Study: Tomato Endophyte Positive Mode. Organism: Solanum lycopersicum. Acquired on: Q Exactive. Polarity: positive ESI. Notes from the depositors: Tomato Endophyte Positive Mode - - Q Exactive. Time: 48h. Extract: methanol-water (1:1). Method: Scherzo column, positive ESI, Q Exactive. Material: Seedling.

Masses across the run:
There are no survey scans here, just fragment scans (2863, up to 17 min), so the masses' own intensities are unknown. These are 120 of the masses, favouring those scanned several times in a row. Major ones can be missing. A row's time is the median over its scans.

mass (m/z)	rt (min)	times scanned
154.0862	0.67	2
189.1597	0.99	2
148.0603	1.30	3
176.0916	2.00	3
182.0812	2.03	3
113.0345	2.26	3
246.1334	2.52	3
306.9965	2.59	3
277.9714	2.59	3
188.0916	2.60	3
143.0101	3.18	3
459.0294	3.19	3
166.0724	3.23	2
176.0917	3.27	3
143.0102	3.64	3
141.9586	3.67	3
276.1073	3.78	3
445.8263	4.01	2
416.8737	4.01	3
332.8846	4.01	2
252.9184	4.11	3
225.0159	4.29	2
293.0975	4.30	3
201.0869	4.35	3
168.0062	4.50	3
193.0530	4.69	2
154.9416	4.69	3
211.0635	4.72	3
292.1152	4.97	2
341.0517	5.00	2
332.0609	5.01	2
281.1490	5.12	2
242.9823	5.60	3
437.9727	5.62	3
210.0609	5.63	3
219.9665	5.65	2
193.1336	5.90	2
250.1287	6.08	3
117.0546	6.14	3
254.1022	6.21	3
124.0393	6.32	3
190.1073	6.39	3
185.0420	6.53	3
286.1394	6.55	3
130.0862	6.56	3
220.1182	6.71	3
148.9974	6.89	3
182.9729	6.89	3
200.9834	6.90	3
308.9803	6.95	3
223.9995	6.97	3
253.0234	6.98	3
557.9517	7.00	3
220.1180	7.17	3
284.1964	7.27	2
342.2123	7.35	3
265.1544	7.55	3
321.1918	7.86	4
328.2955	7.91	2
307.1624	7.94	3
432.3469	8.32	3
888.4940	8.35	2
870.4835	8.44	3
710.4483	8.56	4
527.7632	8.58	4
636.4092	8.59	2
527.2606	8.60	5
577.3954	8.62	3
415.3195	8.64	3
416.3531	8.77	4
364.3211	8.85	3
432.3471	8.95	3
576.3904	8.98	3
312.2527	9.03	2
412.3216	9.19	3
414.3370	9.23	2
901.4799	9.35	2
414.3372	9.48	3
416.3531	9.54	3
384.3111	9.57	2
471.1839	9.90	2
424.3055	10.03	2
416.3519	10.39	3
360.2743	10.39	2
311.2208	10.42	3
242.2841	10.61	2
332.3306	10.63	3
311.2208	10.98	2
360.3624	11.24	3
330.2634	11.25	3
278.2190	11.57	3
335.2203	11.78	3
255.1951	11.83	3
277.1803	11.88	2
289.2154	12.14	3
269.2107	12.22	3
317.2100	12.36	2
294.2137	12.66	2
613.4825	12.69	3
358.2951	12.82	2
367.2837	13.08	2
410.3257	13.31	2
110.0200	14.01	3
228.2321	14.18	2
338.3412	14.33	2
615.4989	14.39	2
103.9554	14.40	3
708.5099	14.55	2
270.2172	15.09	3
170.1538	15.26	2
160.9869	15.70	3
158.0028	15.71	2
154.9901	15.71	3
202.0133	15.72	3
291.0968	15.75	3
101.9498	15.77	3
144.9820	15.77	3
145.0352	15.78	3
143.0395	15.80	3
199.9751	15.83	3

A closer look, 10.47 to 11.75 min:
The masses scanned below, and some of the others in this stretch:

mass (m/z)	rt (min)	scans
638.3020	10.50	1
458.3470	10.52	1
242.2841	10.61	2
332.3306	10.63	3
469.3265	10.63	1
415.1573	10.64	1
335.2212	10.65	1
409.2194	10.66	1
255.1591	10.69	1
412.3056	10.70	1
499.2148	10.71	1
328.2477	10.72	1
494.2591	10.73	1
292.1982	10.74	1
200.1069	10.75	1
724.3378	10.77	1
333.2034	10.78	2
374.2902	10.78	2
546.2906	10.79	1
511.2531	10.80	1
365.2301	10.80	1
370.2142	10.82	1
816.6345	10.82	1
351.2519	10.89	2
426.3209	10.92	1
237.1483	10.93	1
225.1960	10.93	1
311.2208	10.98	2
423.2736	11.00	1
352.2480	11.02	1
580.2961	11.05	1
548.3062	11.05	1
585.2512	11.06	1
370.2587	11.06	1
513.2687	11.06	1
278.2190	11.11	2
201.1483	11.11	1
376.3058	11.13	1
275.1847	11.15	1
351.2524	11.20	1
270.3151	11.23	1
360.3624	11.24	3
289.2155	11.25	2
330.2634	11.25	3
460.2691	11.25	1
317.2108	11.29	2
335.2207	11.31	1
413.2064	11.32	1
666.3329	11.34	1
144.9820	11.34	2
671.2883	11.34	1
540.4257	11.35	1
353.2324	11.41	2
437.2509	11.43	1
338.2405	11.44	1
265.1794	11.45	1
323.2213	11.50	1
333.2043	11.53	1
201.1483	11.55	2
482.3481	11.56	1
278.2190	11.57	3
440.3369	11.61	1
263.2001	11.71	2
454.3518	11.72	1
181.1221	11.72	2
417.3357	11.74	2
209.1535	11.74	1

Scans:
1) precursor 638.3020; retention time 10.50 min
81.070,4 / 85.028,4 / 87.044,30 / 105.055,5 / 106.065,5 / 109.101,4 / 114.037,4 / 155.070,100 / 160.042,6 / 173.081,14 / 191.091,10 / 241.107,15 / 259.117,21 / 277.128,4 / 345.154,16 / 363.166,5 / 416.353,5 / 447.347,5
Likely CC(O)CC(=O)OC(C)CC(=O)OC(C)CC(=O)OC(C)CC(=O)OC(C)CC(=O)OC(C)CC(=O)OC(C)CC(=O)O (C28H44O15, [M+NH4]+). Estimated probability 0.74. Class: Carboxylic acids and derivatives.
Peak formulas, by exact mass:
  m/z 85.028 C4H5O2+
  m/z 87.044 C4H7O2+
  m/z 105.055 C4H9O3+
  m/z 155.070 C8H11O3+
  m/z 173.081 C8H13O4+
  m/z 191.091 C8H15O5+
  m/z 241.107 C12H17O5+
  m/z 259.117 C12H19O6+
  m/z 277.128 C12H21O7+
  m/z 345.154 C16H25O8+
  m/z 363.166 C16H27O9+
Candidates for C28H44O15 [M+NH4]+, with the chance of each:
  74% CC(O)CC(=O)OC(C)CC(=O)OC(C)CC(=O)OC(C)CC(=O)OC(C)CC(=O)OC(C)CC(=O)OC(C)CC(=O)O
  26% something else

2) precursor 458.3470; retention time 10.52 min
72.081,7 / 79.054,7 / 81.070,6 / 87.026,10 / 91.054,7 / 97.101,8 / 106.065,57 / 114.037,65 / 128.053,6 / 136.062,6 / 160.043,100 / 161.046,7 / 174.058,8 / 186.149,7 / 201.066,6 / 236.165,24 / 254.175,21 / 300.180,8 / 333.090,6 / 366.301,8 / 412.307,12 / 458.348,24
Losses from the precursor: C2H6O to 412.307. By mass alone: 136.062 C5H6N5+, 106.065 C7H8N+, 97.101 C7H13+, 91.054 C7H7+, 81.070 C6H9+, 79.054 C6H7+, 72.081 C4H10N+.

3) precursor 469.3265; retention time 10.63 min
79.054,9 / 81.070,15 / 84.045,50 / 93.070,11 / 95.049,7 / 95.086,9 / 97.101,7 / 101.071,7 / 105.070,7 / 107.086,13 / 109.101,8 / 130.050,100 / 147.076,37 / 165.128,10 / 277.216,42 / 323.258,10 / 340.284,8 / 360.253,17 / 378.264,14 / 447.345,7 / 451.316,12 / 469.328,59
Ion C25H45N2O6+, likely [M+H]+ of C25H44N2O6; structure open. Estimated probability 0.90.
Peak formulas, by exact mass:
  m/z 79.054 C6H7+
  m/z 81.070 C6H9+
  m/z 84.045 C4H6NO+
  m/z 93.070 C7H9+
  m/z 95.049 C6H7O+
  m/z 95.086 C7H11+
  m/z 97.101 C7H13+
  m/z 101.071 C4H9N2O+
  m/z 105.070 C8H9+
  m/z 107.086 C8H11+
  m/z 109.101 C8H13+
  m/z 130.050 C5H8NO3+
  m/z 147.076 C5H11N2O3+
  m/z 165.128 C11H17O+
  m/z 277.216 C18H29O2+
  m/z 323.258 C20H35O3+
  m/z 340.284 C20H38NO3+
  m/z 360.253 C22H34NO3+
  m/z 378.264 C22H36NO4+ loss of C3H9NO2
  m/z 451.316 C25H43N2O5+ loss of H2O
  m/z 469.328 precursor

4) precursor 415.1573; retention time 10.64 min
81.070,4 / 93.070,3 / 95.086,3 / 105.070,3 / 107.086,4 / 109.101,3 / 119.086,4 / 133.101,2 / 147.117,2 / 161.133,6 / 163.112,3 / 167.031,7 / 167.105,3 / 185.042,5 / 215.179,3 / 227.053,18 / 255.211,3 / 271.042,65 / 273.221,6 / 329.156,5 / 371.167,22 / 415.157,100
Ion C17H28NaO10+, likely [M+Na]+ of C17H28O10; structure open. Estimated probability 0.97.
Peak formulas, by exact mass:
  m/z 81.070 C6H9+
  m/z 93.070 C7H9+
  m/z 95.086 C7H11+
  m/z 105.070 C8H9+
  m/z 107.086 C8H11+
  m/z 109.101 C8H13+
  m/z 119.086 C9H11+
  m/z 161.133 C12H17+
  m/z 167.031 C6H8NaO4+
  m/z 167.105 C8H16NaO2+
  m/z 185.042 C6H10NaO5+
  m/z 227.053 C8H12NaO6+
  m/z 271.042 C9H12NaO8+
  m/z 329.156 C14H26NaO7+ loss of C3H2O3
  m/z 371.167 C16H28NaO8+ loss of CO2
  m/z 415.157 precursor
Candidates for C17H28O10 [M+Na]+, with the chance of each:
  12% CCCCCCCC(=O)OC1OC(COC(=O)CC(=O)O)C(O)C(O)C1O (in silico)
  88% something else

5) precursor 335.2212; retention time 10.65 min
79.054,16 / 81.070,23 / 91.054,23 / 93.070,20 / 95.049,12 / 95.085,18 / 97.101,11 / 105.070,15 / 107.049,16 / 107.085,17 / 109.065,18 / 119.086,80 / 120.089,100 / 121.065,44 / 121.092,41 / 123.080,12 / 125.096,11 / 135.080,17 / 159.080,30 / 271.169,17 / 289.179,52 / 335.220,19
Ion C20H31O4+, likely [M+H]+ of C20H30O4; structure open. Estimated probability 0.78.
Peak formulas, by exact mass:
  m/z 79.054 C6H7+
  m/z 81.070 C6H9+
  m/z 91.054 C7H7+
  m/z 93.070 C7H9+
  m/z 95.049 C6H7O+
  m/z 95.085 C7H11+
  m/z 97.101 C7H13+
  m/z 105.070 C8H9+
  m/z 107.049 C7H7O+
  m/z 107.085 C8H11+
  m/z 109.065 C7H9O+
  m/z 119.086 C9H11+
  m/z 121.065 C8H9O+
  m/z 123.080 C8H11O+
  m/z 125.096 C8H13O+
  m/z 135.080 C9H11O+
  m/z 159.080 C11H11O+
  m/z 271.169 C18H23O2+
  m/z 289.179 C18H25O3+ loss of C2H6O
  m/z 335.220 precursor

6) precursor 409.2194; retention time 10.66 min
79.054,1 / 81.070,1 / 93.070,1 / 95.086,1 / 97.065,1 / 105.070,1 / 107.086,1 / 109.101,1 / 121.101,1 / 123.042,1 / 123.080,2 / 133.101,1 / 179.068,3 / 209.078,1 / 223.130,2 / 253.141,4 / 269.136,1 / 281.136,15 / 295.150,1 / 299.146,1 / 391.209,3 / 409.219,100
Ion C20H34NaO7+, likely [M+Na]+ of C20H34O7; structure open. Estimated probability 0.99.
Peak formulas, by exact mass:
  m/z 81.070 C6H9+
  m/z 93.070 C7H9+
  m/z 95.086 C7H11+
  m/z 97.065 C6H9O+
  m/z 105.070 C8H9+
  m/z 107.086 C8H11+
  m/z 123.080 C8H11O+
  m/z 179.068 C8H12NaO3+
  m/z 209.078 C9H14NaO4+
  m/z 223.130 C11H20NaO3+
  m/z 253.141 C12H22NaO4+
  m/z 269.136 C12H22NaO5+
  m/z 281.136 C13H22NaO5+
  m/z 299.146 C13H24NaO6+
  m/z 391.209 C20H32NaO6+ loss of H2O
  m/z 409.219 precursor

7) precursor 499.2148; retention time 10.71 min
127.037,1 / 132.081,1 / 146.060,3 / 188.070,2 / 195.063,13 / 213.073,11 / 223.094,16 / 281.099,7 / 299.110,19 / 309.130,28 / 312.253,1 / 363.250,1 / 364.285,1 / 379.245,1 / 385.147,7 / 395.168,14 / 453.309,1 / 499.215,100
Ion C22H36NaO11+, likely [M+Na]+ of C22H36O11; structure open. Estimated probability 0.98. Class: Carboxylic acids and derivatives.
Peak formulas, by exact mass:
  m/z 127.037 C4H8NaO3+
  m/z 195.063 C8H12NaO4+
  m/z 213.073 C8H14NaO5+
  m/z 223.094 C10H16NaO4+
  m/z 281.099 C12H18NaO6+
  m/z 299.110 C12H20NaO7+
  m/z 309.130 C14H22NaO6+
  m/z 385.147 C16H26NaO9+
  m/z 395.168 C18H28NaO8+
  m/z 499.215 precursor
Candidates for C22H36O11 [M+Na]+, with the chance of each:
  20% CCOC(=O)CC(C)OC(=O)CC(C)OC(=O)CC(C)OC(=O)CC(C)OC(=O)CC(C)O (in silico)
  80% something else

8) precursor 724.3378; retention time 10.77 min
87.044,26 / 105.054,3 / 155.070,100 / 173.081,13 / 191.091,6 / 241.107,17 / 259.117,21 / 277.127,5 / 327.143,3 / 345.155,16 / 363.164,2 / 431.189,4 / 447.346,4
Ion C32H54NO17+, likely [M+NH4]+ of C32H50O17; structure open. Estimated probability 1.00. Class: Carboxylic acids and derivatives.
Peak formulas, by exact mass:
  m/z 87.044 C4H7O2+
  m/z 155.070 C8H11O3+
  m/z 173.081 C8H13O4+
  m/z 191.091 C8H15O5+
  m/z 241.107 C12H17O5+
  m/z 259.117 C12H19O6+
  m/z 277.127 C12H21O7+
  m/z 345.155 C16H25O8+
Candidates for C32H50O17 [M+NH4]+, with the chance of each:
  24% CC(O)CC(=O)OC(C)CC(=O)OC(C)CC(=O)OC(C)CC(=O)OC(C)CC(=O)OC(C)CC(=O)OC(C)CC(=O)OC(C)CC(=O)O (in silico)
  76% something else

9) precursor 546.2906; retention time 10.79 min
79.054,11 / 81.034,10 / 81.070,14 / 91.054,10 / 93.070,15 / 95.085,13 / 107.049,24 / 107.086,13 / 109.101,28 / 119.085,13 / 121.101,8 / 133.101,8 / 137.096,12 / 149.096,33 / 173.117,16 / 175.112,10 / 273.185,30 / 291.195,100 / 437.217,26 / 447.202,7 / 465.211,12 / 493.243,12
Ion C26H44NO11+, likely [M+NH4]+ of C26H40O11; structure open. Estimated probability 0.97.
Peak formulas, by exact mass:
  m/z 79.054 C6H7+
  m/z 81.034 C5H5O+
  m/z 81.070 C6H9+
  m/z 91.054 C7H7+
  m/z 93.070 C7H9+
  m/z 95.085 C7H11+
  m/z 107.049 C7H7O+
  m/z 107.086 C8H11+
  m/z 109.101 C8H13+
  m/z 119.085 C9H11+
  m/z 121.101 C9H13+
  m/z 133.101 C10H13+
  m/z 137.096 C9H13O+
  m/z 149.096 C10H13O+
  m/z 173.117 C9H17O3+
  m/z 175.112 C12H15O+
  m/z 273.185 C18H25O2+
  m/z 291.195 C18H27O3+
  m/z 437.217 C23H33O8+
  m/z 447.202 C24H31O8+
  m/z 465.211 C24H33O9+
  m/z 493.243 C26H37O9+ loss of 2 H2O + NH3

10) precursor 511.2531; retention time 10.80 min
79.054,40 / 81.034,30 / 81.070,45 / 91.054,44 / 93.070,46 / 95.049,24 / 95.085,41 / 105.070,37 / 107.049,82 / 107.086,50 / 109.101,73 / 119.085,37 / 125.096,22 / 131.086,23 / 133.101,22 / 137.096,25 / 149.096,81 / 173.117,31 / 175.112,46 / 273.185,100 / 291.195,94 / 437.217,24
Elutes with scan 9, and together they fit one molecule, C26H40O11, as [M+NH4]+ there and [M+H-H2O]+ here. So this ion is probably C26H39O10+.
Peak formulas, by exact mass:
  m/z 79.054 C6H7+
  m/z 81.034 C5H5O+
  m/z 81.070 C6H9+
  m/z 91.054 C7H7+
  m/z 93.070 C7H9+
  m/z 95.049 C6H7O+
  m/z 95.085 C7H11+
  m/z 105.070 C8H9+
  m/z 107.049 C7H7O+
  m/z 107.086 C8H11+
  m/z 109.101 C8H13+
  m/z 119.085 C9H11+
  m/z 125.096 C8H13O+
  m/z 131.086 C10H11+
  m/z 133.101 C10H13+
  m/z 137.096 C9H13O+
  m/z 149.096 C10H13O+
  m/z 173.117 C9H17O3+
  m/z 175.112 C12H15O+
  m/z 273.185 C18H25O2+
  m/z 291.195 C18H27O3+
  m/z 437.217 C23H33O8+ loss of C3H6O2

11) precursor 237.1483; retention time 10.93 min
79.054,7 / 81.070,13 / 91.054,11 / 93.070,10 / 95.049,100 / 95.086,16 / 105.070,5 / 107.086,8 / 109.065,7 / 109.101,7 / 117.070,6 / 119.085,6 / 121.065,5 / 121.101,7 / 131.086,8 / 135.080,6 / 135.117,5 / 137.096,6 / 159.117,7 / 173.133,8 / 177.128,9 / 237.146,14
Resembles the [M+H-H2O]+ spectrum of FA 18:3;O2 (m/z 293.2111); the precursor differs by -C4H8. Ion formula C14H21O3+. The scaffold is a hypothesis.
Peak formulas, by exact mass:
  m/z 79.054 C6H7+
  m/z 81.070 C6H9+
  m/z 91.054 C7H7+
  m/z 93.070 C7H9+
  m/z 95.049 C6H7O+
  m/z 95.086 C7H11+
  m/z 105.070 C8H9+
  m/z 107.086 C8H11+
  m/z 109.065 C7H9O+
  m/z 109.101 C8H13+
  m/z 117.070 C9H9+
  m/z 119.085 C9H11+
  m/z 121.065 C8H9O+
  m/z 121.101 C9H13+
  m/z 131.086 C10H11+
  m/z 135.080 C9H11O+
  m/z 135.117 C10H15+
  m/z 137.096 C9H13O+
  m/z 159.117 C12H15+ loss of C2H6O3
  m/z 177.128 C12H17O+ loss of C2H4O2
  m/z 237.146 precursor

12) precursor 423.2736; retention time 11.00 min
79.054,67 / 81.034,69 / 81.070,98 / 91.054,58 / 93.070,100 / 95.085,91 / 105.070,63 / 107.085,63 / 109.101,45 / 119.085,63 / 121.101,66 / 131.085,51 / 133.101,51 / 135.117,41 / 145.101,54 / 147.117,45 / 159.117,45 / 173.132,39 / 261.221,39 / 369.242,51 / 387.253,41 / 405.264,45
Composition C24H39O6+; not identified further. Estimated probability 0.99.
Peak formulas, by exact mass:
  m/z 79.054 C6H7+
  m/z 81.034 C5H5O+
  m/z 81.070 C6H9+
  m/z 91.054 C7H7+
  m/z 93.070 C7H9+
  m/z 95.085 C7H11+
  m/z 105.070 C8H9+
  m/z 107.085 C8H11+
  m/z 109.101 C8H13+
  m/z 119.085 C9H11+
  m/z 121.101 C9H13+
  m/z 131.085 C10H11+
  m/z 133.101 C10H13+
  m/z 135.117 C10H15+
  m/z 145.101 C11H13+
  m/z 147.117 C11H15+
  m/z 159.117 C12H15+
  m/z 173.132 C13H17+
  m/z 261.221 C18H29O+
  m/z 369.242 C24H33O3+ loss of 3 H2O
  m/z 387.253 C24H35O4+ loss of 2 H2O
  m/z 405.264 C24H37O5+ loss of H2O

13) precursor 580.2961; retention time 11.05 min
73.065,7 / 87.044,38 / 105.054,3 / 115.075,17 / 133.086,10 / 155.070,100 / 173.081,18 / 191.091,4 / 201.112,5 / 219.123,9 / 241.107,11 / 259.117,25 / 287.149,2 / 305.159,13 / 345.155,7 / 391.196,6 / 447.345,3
Ion C26H46NO13+, likely [M+NH4]+ of C26H42O13; structure open. Estimated probability 0.99. Class: Carboxylic acids and derivatives.
Peak formulas, by exact mass:
  m/z 73.065 C4H9O+
  m/z 87.044 C4H7O2+
  m/z 115.075 C6H11O2+
  m/z 133.086 C6H13O3+
  m/z 155.070 C8H11O3+
  m/z 173.081 C8H13O4+
  m/z 201.112 C10H17O4+
  m/z 219.123 C10H19O5+
  m/z 241.107 C12H17O5+
  m/z 259.117 C12H19O6+
  m/z 305.159 C14H25O7+
  m/z 345.155 C16H25O8+
  m/z 391.196 C18H31O9+
Candidates for C26H42O13 [M+NH4]+, with the chance of each:
  20% CCOC(=O)CC(C)OC(=O)CC(C)OC(=O)CC(C)OC(=O)CC(C)OC(=O)CC(C)OC(=O)CC(C)O (in silico)
  80% something else

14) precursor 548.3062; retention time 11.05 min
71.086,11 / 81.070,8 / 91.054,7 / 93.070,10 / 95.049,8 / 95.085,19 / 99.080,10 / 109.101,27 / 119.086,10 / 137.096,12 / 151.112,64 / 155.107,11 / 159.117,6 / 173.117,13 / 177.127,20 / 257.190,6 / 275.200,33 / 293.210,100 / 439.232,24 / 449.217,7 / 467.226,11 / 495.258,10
Ion C26H46NO11+, likely [M+NH4]+ of C26H42O11; structure open. Estimated probability 0.96.
Peak formulas, by exact mass:
  m/z 71.086 C5H11+
  m/z 81.070 C6H9+
  m/z 91.054 C7H7+
  m/z 93.070 C7H9+
  m/z 95.049 C6H7O+
  m/z 95.085 C7H11+
  m/z 99.080 C6H11O+
  m/z 109.101 C8H13+
  m/z 119.086 C9H11+
  m/z 137.096 C9H13O+
  m/z 151.112 C10H15O+
  m/z 155.107 C9H15O2+
  m/z 159.117 C12H15+
  m/z 173.117 C9H17O3+
  m/z 177.127 C12H17O+
  m/z 257.190 C18H25O+
  m/z 275.200 C18H27O2+
  m/z 293.210 C18H29O3+
  m/z 439.232 C23H35O8+
  m/z 449.217 C24H33O8+
  m/z 467.226 C24H35O9+
  m/z 495.258 C26H39O9+ loss of 2 H2O + NH3

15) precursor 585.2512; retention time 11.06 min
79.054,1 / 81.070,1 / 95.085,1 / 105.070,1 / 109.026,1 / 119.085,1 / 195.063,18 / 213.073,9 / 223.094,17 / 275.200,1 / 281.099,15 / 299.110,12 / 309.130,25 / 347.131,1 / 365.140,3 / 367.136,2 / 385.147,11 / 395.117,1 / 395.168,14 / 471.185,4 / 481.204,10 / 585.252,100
Appears at about the same time as scan 13, and together they fit one molecule, C26H42O13, as [M+NH4]+ there and [M+Na]+ here. So this ion is probably C26H42NaO13+.
Peak formulas, by exact mass:
  m/z 195.063 C8H12NaO4+
  m/z 213.073 C8H14NaO5+
  m/z 223.094 C10H16NaO4+
  m/z 281.099 C12H18NaO6+
  m/z 299.110 C12H20NaO7+
  m/z 309.130 C14H22NaO6+
  m/z 347.131 C13H24NaO9+
  m/z 367.136 C16H24NaO8+
  m/z 385.147 C16H26NaO9+
  m/z 395.168 C18H28NaO8+
  m/z 481.204 C22H34NaO10+
  m/z 585.252 precursor
Candidates for C26H42O13 [M+Na]+, with the chance of each:
  15% CCOC(=O)CC(C)OC(=O)CC(C)OC(=O)CC(C)OC(=O)CC(C)OC(=O)CC(C)OC(=O)CC(C)O (in silico)
  85% something else

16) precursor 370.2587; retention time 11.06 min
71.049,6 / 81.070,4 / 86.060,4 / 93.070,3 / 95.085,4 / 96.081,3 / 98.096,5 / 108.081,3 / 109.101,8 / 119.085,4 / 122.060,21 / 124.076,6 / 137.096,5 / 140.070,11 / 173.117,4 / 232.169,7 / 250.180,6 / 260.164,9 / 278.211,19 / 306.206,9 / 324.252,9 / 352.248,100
Ion C20H36NO5+, likely [M+H]+ of C20H35NO5; structure open. Estimated probability 0.96.
Peak formulas, by exact mass:
  m/z 71.049 C4H7O+
  m/z 86.060 C4H8NO+
  m/z 98.096 C6H12N+
  m/z 109.101 C8H13+
  m/z 119.085 C9H11+
  m/z 122.060 C7H8NO+
  m/z 124.076 C7H10NO+
  m/z 137.096 C9H13O+
  m/z 140.070 C7H10NO2+
  m/z 173.117 C9H17O3+
  m/z 250.180 C15H24NO2+
  m/z 278.211 C17H28NO2+ loss of C3H8O3
  m/z 306.206 C18H28NO3+
  m/z 324.252 C19H34NO3+ loss of CH2O2
  m/z 352.248 C20H34NO4+ loss of H2O

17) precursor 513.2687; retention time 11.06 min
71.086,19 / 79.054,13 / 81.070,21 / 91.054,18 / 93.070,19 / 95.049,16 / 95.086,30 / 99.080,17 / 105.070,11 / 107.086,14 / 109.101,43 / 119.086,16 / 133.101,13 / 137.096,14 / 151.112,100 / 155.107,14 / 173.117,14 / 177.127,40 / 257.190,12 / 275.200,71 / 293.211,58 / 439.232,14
Elutes with scan 14, and the two masses fit one molecule, C26H42O11, as [M+NH4]+ there and [M+H-H2O]+ here. The ion is then C26H41O10+.
Peak formulas, by exact mass:
  m/z 71.086 C5H11+
  m/z 79.054 C6H7+
  m/z 81.070 C6H9+
  m/z 91.054 C7H7+
  m/z 93.070 C7H9+
  m/z 95.049 C6H7O+
  m/z 95.086 C7H11+
  m/z 99.080 C6H11O+
  m/z 105.070 C8H9+
  m/z 107.086 C8H11+
  m/z 109.101 C8H13+
  m/z 119.086 C9H11+
  m/z 133.101 C10H13+
  m/z 137.096 C9H13O+
  m/z 151.112 C10H15O+
  m/z 155.107 C9H15O2+
  m/z 173.117 C9H17O3+
  m/z 177.127 C12H17O+
  m/z 257.190 C18H25O+
  m/z 275.200 C18H27O2+
  m/z 293.211 C18H29O3+
  m/z 439.232 C23H35O8+ loss of C3H6O2

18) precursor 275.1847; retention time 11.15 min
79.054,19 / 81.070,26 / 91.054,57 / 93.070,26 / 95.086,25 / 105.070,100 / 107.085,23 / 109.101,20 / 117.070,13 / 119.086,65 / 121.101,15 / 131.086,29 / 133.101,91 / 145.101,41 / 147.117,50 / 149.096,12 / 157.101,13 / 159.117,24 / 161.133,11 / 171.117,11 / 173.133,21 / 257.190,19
Ion C14H27O5+, likely [M+H]+ of C14H26O5; structure open. Estimated probability 0.76.
Peak formulas, by exact mass:
  m/z 79.054 C6H7+
  m/z 81.070 C6H9+
  m/z 91.054 C7H7+
  m/z 93.070 C7H9+
  m/z 95.086 C7H11+
  m/z 105.070 C8H9+
  m/z 107.085 C8H11+
  m/z 109.101 C8H13+
  m/z 117.070 C9H9+
  m/z 119.086 C9H11+
  m/z 121.101 C9H13+
  m/z 131.086 C10H11+
  m/z 133.101 C10H13+
  m/z 145.101 C11H13+
  m/z 147.117 C11H15+
  m/z 149.096 C10H13O+
  m/z 157.101 C12H13+
  m/z 159.117 C12H15+
  m/z 161.133 C12H17+
  m/z 171.117 C13H15+
  m/z 173.133 C13H17+

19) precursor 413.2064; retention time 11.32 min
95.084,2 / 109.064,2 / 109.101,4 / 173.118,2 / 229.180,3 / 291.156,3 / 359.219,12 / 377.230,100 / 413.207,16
Ion C20H35ClNaO5+, likely [M+Na]+ of C20H35ClO5; structure open. Estimated probability 0.96.
Peak formulas, by exact mass:
  m/z 109.101 C8H13+
  m/z 377.230 C20H34NaO5+ loss of HCl
  m/z 413.207 precursor
Candidates for C20H35ClO5 [M+Na]+, with the chance of each:
  13% CCCCC(O)C(O)C=CC1C(O)CC(Cl)C1CCCCCCC(=O)O (in silico)
  5% CC(O)CCCC(O)C=CC1C(O)CC(Cl)C1CCCCCCC(=O)O
  82% something else

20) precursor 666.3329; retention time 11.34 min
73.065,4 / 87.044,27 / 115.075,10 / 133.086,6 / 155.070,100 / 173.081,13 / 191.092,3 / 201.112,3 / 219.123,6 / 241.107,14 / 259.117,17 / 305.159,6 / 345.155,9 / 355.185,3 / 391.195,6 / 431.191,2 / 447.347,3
Ion C30H52NO15+, likely [M+NH4]+ of C30H48O15; structure open. Estimated probability 0.99. Class: Carboxylic acids and derivatives.
Peak formulas, by exact mass:
  m/z 73.065 C4H9O+
  m/z 87.044 C4H7O2+
  m/z 115.075 C6H11O2+
  m/z 133.086 C6H13O3+
  m/z 155.070 C8H11O3+
  m/z 173.081 C8H13O4+
  m/z 219.123 C10H19O5+
  m/z 241.107 C12H17O5+
  m/z 259.117 C12H19O6+
  m/z 305.159 C14H25O7+
  m/z 345.155 C16H25O8+
  m/z 391.195 C18H31O9+
Candidates for C30H48O15 [M+NH4]+, with the chance of each:
  14% CCOC(=O)CC(C)OC(=O)CC(C)OC(=O)CC(C)OC(=O)CC(C)OC(=O)CC(C)OC(=O)CC(C)OC(=O)CC(C)O (in silico)
  86% something else

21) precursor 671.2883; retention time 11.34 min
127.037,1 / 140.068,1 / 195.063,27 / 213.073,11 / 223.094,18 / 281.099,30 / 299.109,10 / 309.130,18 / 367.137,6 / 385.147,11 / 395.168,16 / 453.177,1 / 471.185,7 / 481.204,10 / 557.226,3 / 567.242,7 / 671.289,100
Appears at about the same time as scan 20, and the two masses fit one molecule, C30H48O15, as [M+NH4]+ there and [M+Na]+ here. So this ion is probably C30H48NaO15+.
Peak formulas, by exact mass:
  m/z 127.037 C4H8NaO3+
  m/z 195.063 C8H12NaO4+
  m/z 213.073 C8H14NaO5+
  m/z 223.094 C10H16NaO4+
  m/z 281.099 C12H18NaO6+
  m/z 299.109 C12H20NaO7+
  m/z 309.130 C14H22NaO6+
  m/z 385.147 C16H26NaO9+
  m/z 395.168 C18H28NaO8+
  m/z 481.204 C22H34NaO10+
  m/z 671.289 precursor

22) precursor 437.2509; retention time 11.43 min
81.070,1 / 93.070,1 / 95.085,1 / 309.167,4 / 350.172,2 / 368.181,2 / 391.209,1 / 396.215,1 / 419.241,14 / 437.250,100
Ion C22H38NaO7+, likely [M+Na]+ of C22H38O7; structure open. Estimated probability 0.85.
Peak formulas, by exact mass:
  m/z 81.070 C6H9+
  m/z 93.070 C7H9+
  m/z 95.085 C7H11+
  m/z 309.167 C15H26NaO5+
  m/z 391.209 C20H32NaO6+ loss of C2H6O
  m/z 419.241 C22H36NaO6+ loss of H2O
  m/z 437.250 precursor

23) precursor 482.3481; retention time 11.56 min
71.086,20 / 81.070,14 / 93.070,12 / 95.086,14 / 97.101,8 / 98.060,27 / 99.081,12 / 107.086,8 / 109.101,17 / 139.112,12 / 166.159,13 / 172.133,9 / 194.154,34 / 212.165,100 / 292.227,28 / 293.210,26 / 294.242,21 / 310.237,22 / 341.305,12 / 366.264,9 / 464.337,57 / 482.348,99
Formula only (level 4): C27H47NO6, [M+H]+.
Peak formulas, by exact mass:
  m/z 71.086 C5H11+
  m/z 81.070 C6H9+
  m/z 93.070 C7H9+
  m/z 95.086 C7H11+
  m/z 97.101 C7H13+
  m/z 98.060 C5H8NO+
  m/z 99.081 C6H11O+
  m/z 107.086 C8H11+
  m/z 109.101 C8H13+
  m/z 139.112 C9H15O+
  m/z 166.159 C11H20N+
  m/z 172.133 C9H18NO2+
  m/z 194.154 C12H20NO+
  m/z 212.165 C12H22NO2+
  m/z 292.227 C18H30NO2+
  m/z 293.210 C18H29O3+
  m/z 294.242 C18H32NO2+
  m/z 310.237 C18H32NO3+
  m/z 341.305 C21H41O3+
  m/z 366.264 C21H36NO4+
  m/z 464.337 C27H46NO5+ loss of H2O
  m/z 482.348 precursor

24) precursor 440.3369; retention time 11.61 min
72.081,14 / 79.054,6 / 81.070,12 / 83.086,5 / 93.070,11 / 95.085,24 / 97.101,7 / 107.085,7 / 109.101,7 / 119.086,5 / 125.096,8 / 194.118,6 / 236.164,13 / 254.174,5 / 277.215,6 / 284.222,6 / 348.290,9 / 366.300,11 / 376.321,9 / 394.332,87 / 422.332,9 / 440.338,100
Composition C25H46NO5+; not identified further. Estimated probability 0.97.
Peak formulas, by exact mass:
  m/z 72.081 C4H10N+
  m/z 79.054 C6H7+
  m/z 81.070 C6H9+
  m/z 83.086 C6H11+
  m/z 93.070 C7H9+
  m/z 95.085 C7H11+
  m/z 97.101 C7H13+
  m/z 107.085 C8H11+
  m/z 109.101 C8H13+
  m/z 119.086 C9H11+
  m/z 125.096 C8H13O+
  m/z 194.118 C11H16NO2+
  m/z 236.164 C14H22NO2+
  m/z 254.174 C14H24NO3+
  m/z 277.215 C18H29O2+
  m/z 284.222 C16H30NO3+
  m/z 348.290 C22H38NO2+ loss of C3H8O3
  m/z 366.300 C22H40NO3+ loss of C3H6O2
  m/z 376.321 C24H42NO2+ loss of CH2O2 + H2O
  m/z 394.332 C24H44NO3+ loss of CH2O2
  m/z 440.338 precursor

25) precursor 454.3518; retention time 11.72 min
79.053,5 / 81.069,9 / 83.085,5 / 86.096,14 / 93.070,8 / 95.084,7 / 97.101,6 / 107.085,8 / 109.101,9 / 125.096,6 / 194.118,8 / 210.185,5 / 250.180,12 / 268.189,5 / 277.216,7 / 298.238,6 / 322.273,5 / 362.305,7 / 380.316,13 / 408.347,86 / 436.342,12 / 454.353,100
Ion C26H48NO5+, likely [M+H]+ of C26H47NO5; structure open. Estimated probability 0.75.
Peak formulas, by exact mass:
  m/z 79.053 C6H7+
  m/z 81.069 C6H9+
  m/z 83.085 C6H11+
  m/z 86.096 C5H12N+
  m/z 93.070 C7H9+
  m/z 97.101 C7H13+
  m/z 107.085 C8H11+
  m/z 109.101 C8H13+
  m/z 125.096 C8H13O+
  m/z 194.118 C11H16NO2+
  m/z 210.185 C13H24NO+
  m/z 250.180 C15H24NO2+
  m/z 277.216 C18H29O2+
  m/z 298.238 C17H32NO3+
  m/z 322.273 C20H36NO2+
  m/z 362.305 C23H40NO2+ loss of C3H8O3
  m/z 380.316 C23H42NO3+ loss of C3H6O2
  m/z 408.347 C25H46NO3+ loss of CH2O2
  m/z 436.342 C26H46NO4+ loss of H2O
  m/z 454.353 precursor

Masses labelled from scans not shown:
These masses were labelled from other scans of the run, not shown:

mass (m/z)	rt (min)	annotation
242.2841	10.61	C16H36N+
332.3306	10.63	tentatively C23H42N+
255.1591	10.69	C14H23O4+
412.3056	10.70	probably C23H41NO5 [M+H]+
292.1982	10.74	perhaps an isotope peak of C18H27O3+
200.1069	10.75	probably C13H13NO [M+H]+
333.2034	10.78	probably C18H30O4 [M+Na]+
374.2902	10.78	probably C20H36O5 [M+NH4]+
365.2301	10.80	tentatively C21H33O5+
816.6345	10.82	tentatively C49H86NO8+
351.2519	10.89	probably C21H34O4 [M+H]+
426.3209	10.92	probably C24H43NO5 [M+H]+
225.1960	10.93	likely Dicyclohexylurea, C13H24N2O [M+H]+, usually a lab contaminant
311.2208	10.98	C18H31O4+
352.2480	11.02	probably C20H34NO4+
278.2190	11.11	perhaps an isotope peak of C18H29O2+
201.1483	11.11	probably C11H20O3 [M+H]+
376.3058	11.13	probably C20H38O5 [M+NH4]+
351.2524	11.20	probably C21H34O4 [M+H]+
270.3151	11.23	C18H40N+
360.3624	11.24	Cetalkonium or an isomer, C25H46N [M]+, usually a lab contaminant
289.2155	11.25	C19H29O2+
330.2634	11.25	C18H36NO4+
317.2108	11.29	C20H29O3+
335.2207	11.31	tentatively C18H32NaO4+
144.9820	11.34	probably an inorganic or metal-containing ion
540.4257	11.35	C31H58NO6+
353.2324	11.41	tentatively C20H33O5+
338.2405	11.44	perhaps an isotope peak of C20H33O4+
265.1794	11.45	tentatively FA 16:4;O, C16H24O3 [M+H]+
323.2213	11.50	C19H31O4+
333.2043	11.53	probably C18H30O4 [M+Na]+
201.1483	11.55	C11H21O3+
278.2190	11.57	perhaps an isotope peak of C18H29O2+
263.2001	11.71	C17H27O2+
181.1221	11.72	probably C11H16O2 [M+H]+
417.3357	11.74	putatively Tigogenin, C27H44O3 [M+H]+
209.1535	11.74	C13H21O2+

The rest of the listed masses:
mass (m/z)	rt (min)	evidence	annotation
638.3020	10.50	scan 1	likely CC(O)CC(=O)OC(C)CC(=O)OC(C)CC(=O)OC(C)CC(=O)OC(C)CC(=O)OC(C)CC(=O)OC(C)CC(=O)O, C28H44O15 [M+NH4]+, usually a lab contaminant
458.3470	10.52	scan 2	unknown
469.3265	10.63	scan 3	probably C25H44N2O6 [M+H]+
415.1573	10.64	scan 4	probably C17H28O10 [M+Na]+
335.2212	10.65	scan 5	probably C20H30O4 [M+H]+
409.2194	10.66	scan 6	probably C20H34O7 [M+Na]+
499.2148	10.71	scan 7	probably C22H36O11 [M+Na]+
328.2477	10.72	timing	probably [M+NH4]+ of the molecule that gives 333.2034 (C18H30O4)
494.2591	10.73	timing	probably [M+NH4]+ of the molecule that gives 499.2148 (C22H36O11)
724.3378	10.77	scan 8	probably C32H50O17 [M+NH4]+
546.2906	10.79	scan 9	probably C26H40O11 [M+NH4]+
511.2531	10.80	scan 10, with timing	probably [M+H-H2O]+ of the molecule that gives 546.2906 (C26H40O11)
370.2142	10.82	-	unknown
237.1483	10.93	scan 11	C14H21O3+
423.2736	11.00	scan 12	C24H39O6+
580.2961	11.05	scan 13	probably C26H42O13 [M+NH4]+
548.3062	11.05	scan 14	probably C26H42O11 [M+NH4]+
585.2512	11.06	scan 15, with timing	probably [M+Na]+ of the molecule that gives 580.2961 (C26H42O13)
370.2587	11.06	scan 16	probably C20H35NO5 [M+H]+
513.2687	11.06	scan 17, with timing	probably [M+H-H2O]+ of the molecule that gives 548.3062 (C26H42O11)
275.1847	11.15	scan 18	probably C14H26O5 [M+H]+
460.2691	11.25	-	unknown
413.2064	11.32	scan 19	probably C20H35ClO5 [M+Na]+
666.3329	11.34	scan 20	probably C30H48O15 [M+NH4]+
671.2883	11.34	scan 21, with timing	probably [M+Na]+ of the molecule that gives 666.3329 (C30H48O15)
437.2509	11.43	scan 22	probably C22H38O7 [M+Na]+
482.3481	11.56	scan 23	probably C27H47NO6 [M+H]+
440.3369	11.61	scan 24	C25H46NO5+
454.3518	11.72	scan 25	probably C26H47NO5 [M+H]+

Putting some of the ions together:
- At 10.71 min, 2 masses probably come from one molecule, C22H36O11: 499.2148 [M+Na]+ and 494.2591 [M+NH4]+.
- At 10.78 min, 2 masses probably come from one molecule, C18H30O4: 333.2034 [M+Na]+ and 328.2477 [M+NH4]+.
- At 10.79 min, 2 masses probably come from one molecule, C26H40O11: 546.2906 [M+NH4]+ and 511.2531 [M+H-H2O]+.
- At 11.05 min, 2 masses probably come from one molecule, C26H42O13: 580.2961 [M+NH4]+ and 585.2512 [M+Na]+.
- At 11.05 min, 2 masses probably come from one molecule, C26H42O11: 548.3062 [M+NH4]+ and 513.2687 [M+H-H2O]+.
- At 11.34 min, 2 masses probably come from one molecule, C30H48O15: 666.3329 [M+NH4]+ and 671.2883 [M+Na]+.